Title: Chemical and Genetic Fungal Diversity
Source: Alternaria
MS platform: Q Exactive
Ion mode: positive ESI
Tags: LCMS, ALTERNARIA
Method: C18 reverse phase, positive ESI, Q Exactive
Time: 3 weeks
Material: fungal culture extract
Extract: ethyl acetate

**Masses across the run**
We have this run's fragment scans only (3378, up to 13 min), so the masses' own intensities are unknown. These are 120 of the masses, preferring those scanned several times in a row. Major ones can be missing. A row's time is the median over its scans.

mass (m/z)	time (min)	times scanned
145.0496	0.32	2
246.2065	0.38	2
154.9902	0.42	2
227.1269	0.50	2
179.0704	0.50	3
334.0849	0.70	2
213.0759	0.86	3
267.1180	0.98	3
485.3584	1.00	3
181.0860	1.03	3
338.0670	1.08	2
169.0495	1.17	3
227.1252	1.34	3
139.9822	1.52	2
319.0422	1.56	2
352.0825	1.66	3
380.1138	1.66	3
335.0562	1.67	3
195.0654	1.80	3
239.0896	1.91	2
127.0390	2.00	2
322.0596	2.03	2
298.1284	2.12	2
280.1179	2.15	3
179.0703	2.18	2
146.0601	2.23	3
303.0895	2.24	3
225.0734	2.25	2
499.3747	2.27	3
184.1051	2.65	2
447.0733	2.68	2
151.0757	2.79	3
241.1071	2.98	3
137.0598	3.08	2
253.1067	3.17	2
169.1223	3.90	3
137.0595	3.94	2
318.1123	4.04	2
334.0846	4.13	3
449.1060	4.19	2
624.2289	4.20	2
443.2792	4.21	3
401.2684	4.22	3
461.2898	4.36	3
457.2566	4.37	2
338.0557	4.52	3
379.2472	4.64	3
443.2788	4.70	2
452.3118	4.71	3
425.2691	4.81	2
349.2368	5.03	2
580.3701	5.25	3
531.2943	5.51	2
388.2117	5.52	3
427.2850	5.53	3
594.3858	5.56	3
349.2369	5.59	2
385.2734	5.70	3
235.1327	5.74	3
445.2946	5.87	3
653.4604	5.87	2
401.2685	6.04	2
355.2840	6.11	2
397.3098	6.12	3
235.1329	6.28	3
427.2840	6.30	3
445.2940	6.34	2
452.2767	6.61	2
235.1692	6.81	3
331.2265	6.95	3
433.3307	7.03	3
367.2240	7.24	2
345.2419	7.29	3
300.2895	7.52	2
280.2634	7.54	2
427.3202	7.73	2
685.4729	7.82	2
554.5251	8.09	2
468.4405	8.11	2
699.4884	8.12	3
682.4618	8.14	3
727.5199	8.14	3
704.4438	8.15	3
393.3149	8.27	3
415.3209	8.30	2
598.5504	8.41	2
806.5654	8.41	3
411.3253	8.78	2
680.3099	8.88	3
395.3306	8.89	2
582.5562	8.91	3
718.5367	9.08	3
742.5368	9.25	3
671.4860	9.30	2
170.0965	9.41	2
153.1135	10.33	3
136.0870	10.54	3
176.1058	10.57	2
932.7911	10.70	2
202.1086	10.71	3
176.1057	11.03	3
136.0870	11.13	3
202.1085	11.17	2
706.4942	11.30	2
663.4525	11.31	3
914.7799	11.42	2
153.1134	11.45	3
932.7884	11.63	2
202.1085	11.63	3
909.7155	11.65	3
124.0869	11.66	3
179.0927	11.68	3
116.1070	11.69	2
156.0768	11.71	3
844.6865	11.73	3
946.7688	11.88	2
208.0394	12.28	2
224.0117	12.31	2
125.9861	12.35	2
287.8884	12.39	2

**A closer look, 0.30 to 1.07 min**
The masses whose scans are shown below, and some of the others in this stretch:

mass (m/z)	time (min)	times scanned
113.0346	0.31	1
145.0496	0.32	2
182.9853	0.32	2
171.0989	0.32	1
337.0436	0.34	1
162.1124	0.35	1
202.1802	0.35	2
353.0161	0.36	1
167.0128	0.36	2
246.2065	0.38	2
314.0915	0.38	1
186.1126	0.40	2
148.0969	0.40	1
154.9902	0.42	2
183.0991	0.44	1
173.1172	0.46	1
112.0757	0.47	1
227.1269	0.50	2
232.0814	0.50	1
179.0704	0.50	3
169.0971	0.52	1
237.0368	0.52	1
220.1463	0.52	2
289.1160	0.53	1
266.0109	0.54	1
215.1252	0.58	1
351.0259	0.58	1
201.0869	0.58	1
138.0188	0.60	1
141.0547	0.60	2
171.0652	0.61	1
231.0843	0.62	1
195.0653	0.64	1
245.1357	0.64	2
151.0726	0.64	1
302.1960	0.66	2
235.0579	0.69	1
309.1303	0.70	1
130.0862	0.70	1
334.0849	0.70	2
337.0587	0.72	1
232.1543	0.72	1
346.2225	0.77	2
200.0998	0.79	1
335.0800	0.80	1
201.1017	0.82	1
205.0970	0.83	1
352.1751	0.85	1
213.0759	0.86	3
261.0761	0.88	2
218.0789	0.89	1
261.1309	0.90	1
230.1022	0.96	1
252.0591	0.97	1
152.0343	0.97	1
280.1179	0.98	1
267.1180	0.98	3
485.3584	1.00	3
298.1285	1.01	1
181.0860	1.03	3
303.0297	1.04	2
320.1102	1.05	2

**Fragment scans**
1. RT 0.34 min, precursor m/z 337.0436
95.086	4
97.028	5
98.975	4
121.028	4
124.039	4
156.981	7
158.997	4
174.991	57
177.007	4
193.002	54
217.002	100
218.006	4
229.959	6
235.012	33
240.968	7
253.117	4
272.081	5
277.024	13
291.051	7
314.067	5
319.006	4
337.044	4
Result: Likely metal adduct ion.

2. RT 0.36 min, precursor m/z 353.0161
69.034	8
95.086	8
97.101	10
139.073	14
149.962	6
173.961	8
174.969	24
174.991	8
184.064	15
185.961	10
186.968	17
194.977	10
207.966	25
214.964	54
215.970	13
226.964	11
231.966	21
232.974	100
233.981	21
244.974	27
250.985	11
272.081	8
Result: Likely inorganic or metal-containing ion.

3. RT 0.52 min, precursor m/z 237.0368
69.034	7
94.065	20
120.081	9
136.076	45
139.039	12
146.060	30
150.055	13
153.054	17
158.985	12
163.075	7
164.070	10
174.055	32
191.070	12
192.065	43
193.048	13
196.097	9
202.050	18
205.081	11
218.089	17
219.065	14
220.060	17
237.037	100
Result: By mass alone: 153.054 C8H9O3+, 139.039 C7H7O3+, 69.034 C4H5O+. Formula: undetermined. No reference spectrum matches.

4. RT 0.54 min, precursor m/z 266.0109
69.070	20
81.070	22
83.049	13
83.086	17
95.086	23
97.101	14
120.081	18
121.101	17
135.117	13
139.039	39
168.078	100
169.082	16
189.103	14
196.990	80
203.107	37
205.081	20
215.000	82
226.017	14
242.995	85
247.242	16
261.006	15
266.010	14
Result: By mass alone: 139.039 C7H7O3+. Formula: undetermined. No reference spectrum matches.

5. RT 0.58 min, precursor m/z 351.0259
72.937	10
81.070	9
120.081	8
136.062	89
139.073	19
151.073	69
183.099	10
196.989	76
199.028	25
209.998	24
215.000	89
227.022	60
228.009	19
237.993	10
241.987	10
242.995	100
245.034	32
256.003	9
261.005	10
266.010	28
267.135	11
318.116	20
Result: By mass alone: 136.062 C5H6N5+, 120.081 C8H10N+, 81.070 C6H9+. Formula: undetermined. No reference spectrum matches.

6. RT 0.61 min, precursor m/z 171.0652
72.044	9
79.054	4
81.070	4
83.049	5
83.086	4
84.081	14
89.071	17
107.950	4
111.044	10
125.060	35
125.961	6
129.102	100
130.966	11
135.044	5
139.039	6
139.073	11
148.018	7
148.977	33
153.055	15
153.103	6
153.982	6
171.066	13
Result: Losses from the precursor: H2O to 153.055, CH2O2 to 125.060. By mass alone: 153.055 C8H9O3+, 139.039 C7H7O3+, 125.060 C7H9O2+, 111.044 C6H7O2+, 89.071 C3H9N2O+. Formula: undetermined. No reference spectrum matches.

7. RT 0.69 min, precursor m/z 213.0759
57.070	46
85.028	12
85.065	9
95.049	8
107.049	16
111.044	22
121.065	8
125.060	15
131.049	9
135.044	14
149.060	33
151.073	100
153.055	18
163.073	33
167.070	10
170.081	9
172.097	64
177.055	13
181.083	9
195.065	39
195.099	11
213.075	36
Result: Losses from the precursor: H2O to 195.065, 2 H2O to 177.055, C2H4O2 to 153.055, CH2O2 + H2O to 149.060. Peaks explained: 195.065 C10H11O4+, 149.060 C9H9O2+, 57.070 C4H9+. C10H13O5+; most likely C10H12O5 as [M+H]+. No structure assigned.

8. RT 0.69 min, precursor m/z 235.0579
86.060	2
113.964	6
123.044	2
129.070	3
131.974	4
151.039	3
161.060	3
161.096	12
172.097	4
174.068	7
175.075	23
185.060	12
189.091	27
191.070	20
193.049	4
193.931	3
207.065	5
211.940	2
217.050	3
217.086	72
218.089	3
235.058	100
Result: The ion is C10H12NaO5+. Another ion of the same compound would help confirm this.

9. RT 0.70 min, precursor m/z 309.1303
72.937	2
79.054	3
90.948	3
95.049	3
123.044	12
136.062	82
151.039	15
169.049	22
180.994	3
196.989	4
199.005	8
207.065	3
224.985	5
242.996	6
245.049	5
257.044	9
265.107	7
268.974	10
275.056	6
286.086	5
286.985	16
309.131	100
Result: C12H17N6O4+; most likely C12H16N6O4 as [M+H]+. No structure assigned. This scan alone may not settle the call.
Possible structures for C12H16N6O4 [M+H]+ (probability):
  NECA, CCNC(=O)C1OC(n2cnc3c(N)ncnc32)C(O)C1O 0.22
  something else 0.78

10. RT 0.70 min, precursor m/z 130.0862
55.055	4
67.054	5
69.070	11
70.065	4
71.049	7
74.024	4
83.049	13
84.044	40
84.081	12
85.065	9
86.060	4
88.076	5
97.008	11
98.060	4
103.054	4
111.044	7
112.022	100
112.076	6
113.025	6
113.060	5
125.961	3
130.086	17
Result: Losses from the precursor: CH2O2 to 84.081, C2H6O to 84.044. The ion is C6H12NO2+.

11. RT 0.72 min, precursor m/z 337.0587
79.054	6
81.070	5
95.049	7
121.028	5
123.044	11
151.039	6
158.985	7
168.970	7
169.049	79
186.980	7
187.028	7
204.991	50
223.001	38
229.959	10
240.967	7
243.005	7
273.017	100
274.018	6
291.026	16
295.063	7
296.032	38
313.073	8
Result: By mass alone: 169.049 C8H9O4+, 123.044 C7H7O2+, 95.049 C6H7O+, 81.070 C6H9+, 79.054 C6H7+. Formula: undetermined. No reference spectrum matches.

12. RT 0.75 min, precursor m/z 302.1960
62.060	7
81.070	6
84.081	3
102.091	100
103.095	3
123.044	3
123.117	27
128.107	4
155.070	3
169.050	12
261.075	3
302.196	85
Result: [M+H]+ of C15H27NO5; best candidate, uncertain: CC1(C)CC(OC(=O)CCC(=O)O)CC(C)(C)N1CCO.
Possible structures for C15H27NO5 [M+H]+ (probability):
  CC1(C)CC(OC(=O)CCC(=O)O)CC(C)(C)N1CCO 0.64
  CC1(C)CC(O)CC(C)(C)N1CCOC(=O)CCC(=O)O 0.05
  CCON1C(C)(C)CC(OC(=O)CCC(=O)O)CC1(C)C 0.04
  CC(O)N1C(C)(C)CC(OC(=O)CCC(=O)O)CC1(C)C 0.03
  something else 0.24

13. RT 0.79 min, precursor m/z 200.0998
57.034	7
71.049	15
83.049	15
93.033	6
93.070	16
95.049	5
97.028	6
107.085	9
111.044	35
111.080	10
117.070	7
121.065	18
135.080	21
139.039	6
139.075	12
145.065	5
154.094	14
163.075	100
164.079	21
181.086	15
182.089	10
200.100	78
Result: Losses from the precursor: H2O to 182.089, CH2O2 to 154.094. C10H15O4+; most likely C10H14O4 as [M+H]+. No structure assigned. The selected precursor is its M+1 isotope peak.

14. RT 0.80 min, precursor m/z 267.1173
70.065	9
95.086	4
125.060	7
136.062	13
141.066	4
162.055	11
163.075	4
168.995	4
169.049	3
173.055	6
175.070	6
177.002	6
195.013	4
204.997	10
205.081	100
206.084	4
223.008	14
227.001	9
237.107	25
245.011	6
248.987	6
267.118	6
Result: Losses from the precursor: CH2O to 237.107. Ion formula probably C8H16N6NaO3+.
Possible structures for C8H16N6O3 [M+Na]+ (probability):
  COCN(COC)c1nc(N)nc(NCO)n1 0.20
  COCNc1nc(NCO)nc(NCOC)n1 0.11
  COCNc1nc(N)nc(N(CO)COC)n1 0.07
  something else 0.62

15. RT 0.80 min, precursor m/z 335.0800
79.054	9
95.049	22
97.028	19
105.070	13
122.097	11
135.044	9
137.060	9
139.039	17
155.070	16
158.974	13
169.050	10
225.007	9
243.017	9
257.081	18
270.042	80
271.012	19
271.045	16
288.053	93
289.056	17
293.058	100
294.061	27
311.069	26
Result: Likely metal adduct ion.

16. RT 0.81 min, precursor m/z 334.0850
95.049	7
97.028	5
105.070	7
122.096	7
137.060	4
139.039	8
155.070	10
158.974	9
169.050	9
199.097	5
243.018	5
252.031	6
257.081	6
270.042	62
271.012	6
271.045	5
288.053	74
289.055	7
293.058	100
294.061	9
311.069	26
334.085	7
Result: By mass alone: 169.050 C8H9O4+, 155.070 C8H11O3+, 139.039 C7H7O3+, 105.070 C8H9+, 95.049 C6H7O+. Formula: undetermined. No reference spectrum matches.

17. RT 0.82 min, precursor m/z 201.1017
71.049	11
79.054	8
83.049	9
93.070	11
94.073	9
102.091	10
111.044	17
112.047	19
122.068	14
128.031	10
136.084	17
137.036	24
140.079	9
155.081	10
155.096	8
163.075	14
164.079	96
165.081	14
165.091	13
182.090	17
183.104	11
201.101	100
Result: The ion is C12H13N2O+. This scan alone may not settle the call.

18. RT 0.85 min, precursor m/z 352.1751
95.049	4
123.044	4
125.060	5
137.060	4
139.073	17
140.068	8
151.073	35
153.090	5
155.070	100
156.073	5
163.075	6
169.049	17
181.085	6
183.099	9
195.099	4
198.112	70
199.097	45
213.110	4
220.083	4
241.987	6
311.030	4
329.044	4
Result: Ion formula probably C18H26NO6+.

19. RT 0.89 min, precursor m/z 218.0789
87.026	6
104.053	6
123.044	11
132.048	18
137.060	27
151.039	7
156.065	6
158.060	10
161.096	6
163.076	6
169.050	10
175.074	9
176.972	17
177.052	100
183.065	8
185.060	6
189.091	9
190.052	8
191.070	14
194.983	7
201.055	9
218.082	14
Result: Fragment formulas: 177.052 C8H10NaO3+, 158.060 C10H8NO+, 137.060 C8H9O2+, 123.044 C7H7O2+. C10H13NNaO3+; most likely C10H13NO3 as [M+Na]+. No structure assigned.

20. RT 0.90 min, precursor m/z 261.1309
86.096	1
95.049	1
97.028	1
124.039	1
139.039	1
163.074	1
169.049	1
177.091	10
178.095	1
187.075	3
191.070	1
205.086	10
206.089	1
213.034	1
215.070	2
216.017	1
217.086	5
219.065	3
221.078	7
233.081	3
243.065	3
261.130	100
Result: The ion is C10H22NaO6+. Another ion of the same compound would help confirm this.

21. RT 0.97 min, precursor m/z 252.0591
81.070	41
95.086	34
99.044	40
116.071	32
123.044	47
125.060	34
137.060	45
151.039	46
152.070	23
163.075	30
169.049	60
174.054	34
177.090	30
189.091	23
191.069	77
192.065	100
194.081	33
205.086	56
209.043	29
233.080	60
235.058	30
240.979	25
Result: By mass alone: 152.070 C8H10NO2+, 116.071 C5H10NO2+, 99.044 C5H7O2+. Formula: undetermined. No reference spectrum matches.

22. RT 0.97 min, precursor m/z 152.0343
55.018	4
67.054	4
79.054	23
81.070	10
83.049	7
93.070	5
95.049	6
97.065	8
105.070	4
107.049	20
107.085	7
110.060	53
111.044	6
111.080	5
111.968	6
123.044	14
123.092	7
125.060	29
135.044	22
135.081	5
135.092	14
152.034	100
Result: By mass alone: 55.018 C3H3O+. Formula: undetermined. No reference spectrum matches.

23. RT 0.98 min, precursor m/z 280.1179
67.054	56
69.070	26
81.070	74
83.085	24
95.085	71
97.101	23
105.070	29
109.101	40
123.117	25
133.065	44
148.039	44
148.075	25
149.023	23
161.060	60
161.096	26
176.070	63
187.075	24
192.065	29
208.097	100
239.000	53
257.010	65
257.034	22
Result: Losses from the precursor: C5H8O4 to 148.075. Fragments: 208.097 C11H14NO3+, 176.070 C10H10NO2+, 161.060 C10H9O2+, 95.085 C7H11+, 81.070 C6H9+, 67.054 C5H7+. C14H18NO5+; most likely C14H17NO5 as [M+H]+. No structure assigned.
Possible structures for C14H17NO5 [M+H]+ (probability):
  C=C1C(O)C2(C(=O)N1OC)C(=CCC)C=CC(=O)C2O 0.43
  CCC=C1C=CC(=O)C(O)C12C(=O)N(OC)C1(C)OC21 0.07
  something else 0.50

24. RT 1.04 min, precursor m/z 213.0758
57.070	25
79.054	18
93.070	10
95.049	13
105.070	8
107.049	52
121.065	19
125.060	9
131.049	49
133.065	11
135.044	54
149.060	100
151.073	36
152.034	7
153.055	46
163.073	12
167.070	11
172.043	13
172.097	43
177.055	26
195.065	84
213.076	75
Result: C10H13O5+; most likely C10H12O5 as [M+H]+. No structure assigned.
Possible structures for C10H12O5 [M+H]+ (probability):
  O=C1CC2C(CC(O)C2C2OC=CO2)O1 0.07
  O=C(O)CC1C2C=CC(O2)C1CC(=O)O 0.03
  something else 0.90

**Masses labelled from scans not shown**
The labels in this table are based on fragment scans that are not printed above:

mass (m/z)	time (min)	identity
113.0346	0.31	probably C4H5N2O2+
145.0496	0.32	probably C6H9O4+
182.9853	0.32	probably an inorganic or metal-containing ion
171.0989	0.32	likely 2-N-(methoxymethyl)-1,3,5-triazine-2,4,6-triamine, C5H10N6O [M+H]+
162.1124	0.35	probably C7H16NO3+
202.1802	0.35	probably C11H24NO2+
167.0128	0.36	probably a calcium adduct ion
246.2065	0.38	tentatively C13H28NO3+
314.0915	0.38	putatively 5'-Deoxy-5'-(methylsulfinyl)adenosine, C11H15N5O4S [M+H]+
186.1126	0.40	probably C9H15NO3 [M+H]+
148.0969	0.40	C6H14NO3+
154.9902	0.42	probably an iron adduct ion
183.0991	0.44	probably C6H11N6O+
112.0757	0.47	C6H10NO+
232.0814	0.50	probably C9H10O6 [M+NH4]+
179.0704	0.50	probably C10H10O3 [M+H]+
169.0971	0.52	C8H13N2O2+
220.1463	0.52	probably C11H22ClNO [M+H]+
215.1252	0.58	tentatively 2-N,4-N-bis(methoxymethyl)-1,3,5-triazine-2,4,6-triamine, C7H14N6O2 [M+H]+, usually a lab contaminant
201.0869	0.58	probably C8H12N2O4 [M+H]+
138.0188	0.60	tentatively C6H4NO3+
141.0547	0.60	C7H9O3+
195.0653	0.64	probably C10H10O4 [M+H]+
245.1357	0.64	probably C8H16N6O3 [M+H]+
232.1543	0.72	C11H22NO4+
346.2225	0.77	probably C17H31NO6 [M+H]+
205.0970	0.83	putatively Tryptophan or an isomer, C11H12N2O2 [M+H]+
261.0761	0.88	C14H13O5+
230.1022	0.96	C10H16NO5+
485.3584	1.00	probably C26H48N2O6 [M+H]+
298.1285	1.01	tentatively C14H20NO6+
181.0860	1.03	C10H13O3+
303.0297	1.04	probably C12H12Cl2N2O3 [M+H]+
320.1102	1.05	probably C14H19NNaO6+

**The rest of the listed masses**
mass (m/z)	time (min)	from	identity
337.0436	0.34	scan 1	probably a metal adduct ion
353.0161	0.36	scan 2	probably an inorganic or metal-containing ion
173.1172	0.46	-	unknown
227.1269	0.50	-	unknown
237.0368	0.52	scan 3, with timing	probably [M+Na]+ of the molecule that gives 232.0814 (C9H10O6)
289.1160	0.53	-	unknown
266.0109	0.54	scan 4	unknown
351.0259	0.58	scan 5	unknown
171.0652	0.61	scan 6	unknown
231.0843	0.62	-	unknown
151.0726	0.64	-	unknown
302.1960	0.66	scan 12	tentatively CC1(C)CC(OC(=O)CCC(=O)O)CC(C)(C)N1CCO, C15H27NO5 [M+H]+, usually a lab contaminant
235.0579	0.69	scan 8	probably C10H12NaO5+
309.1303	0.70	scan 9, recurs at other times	probably C12H16N6O4 [M+H]+ (perhaps background, or a peak's tail)
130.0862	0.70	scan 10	probably C6H12NO2+
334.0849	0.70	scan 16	unknown
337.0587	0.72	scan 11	unknown
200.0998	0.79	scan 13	perhaps an isotope peak of C10H15O4+
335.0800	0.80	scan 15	probably a metal adduct ion
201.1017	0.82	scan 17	probably C12H13N2O+
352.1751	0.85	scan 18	tentatively C18H26NO6+
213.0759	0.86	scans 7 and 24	probably C10H12O5 [M+H]+
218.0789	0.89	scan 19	probably C10H13NO3 [M+Na]+
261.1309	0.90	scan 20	probably C10H22NaO6+
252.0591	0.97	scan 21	unknown
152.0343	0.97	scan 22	unknown
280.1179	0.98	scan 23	probably C14H17NO5 [M+H]+
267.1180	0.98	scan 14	tentatively C8H16N6NaO3+

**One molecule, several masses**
- At 0.50 min, 2 masses probably come from one molecule, C9H10O6: 232.0814 [M+NH4]+ and 237.0368 [M+Na]+.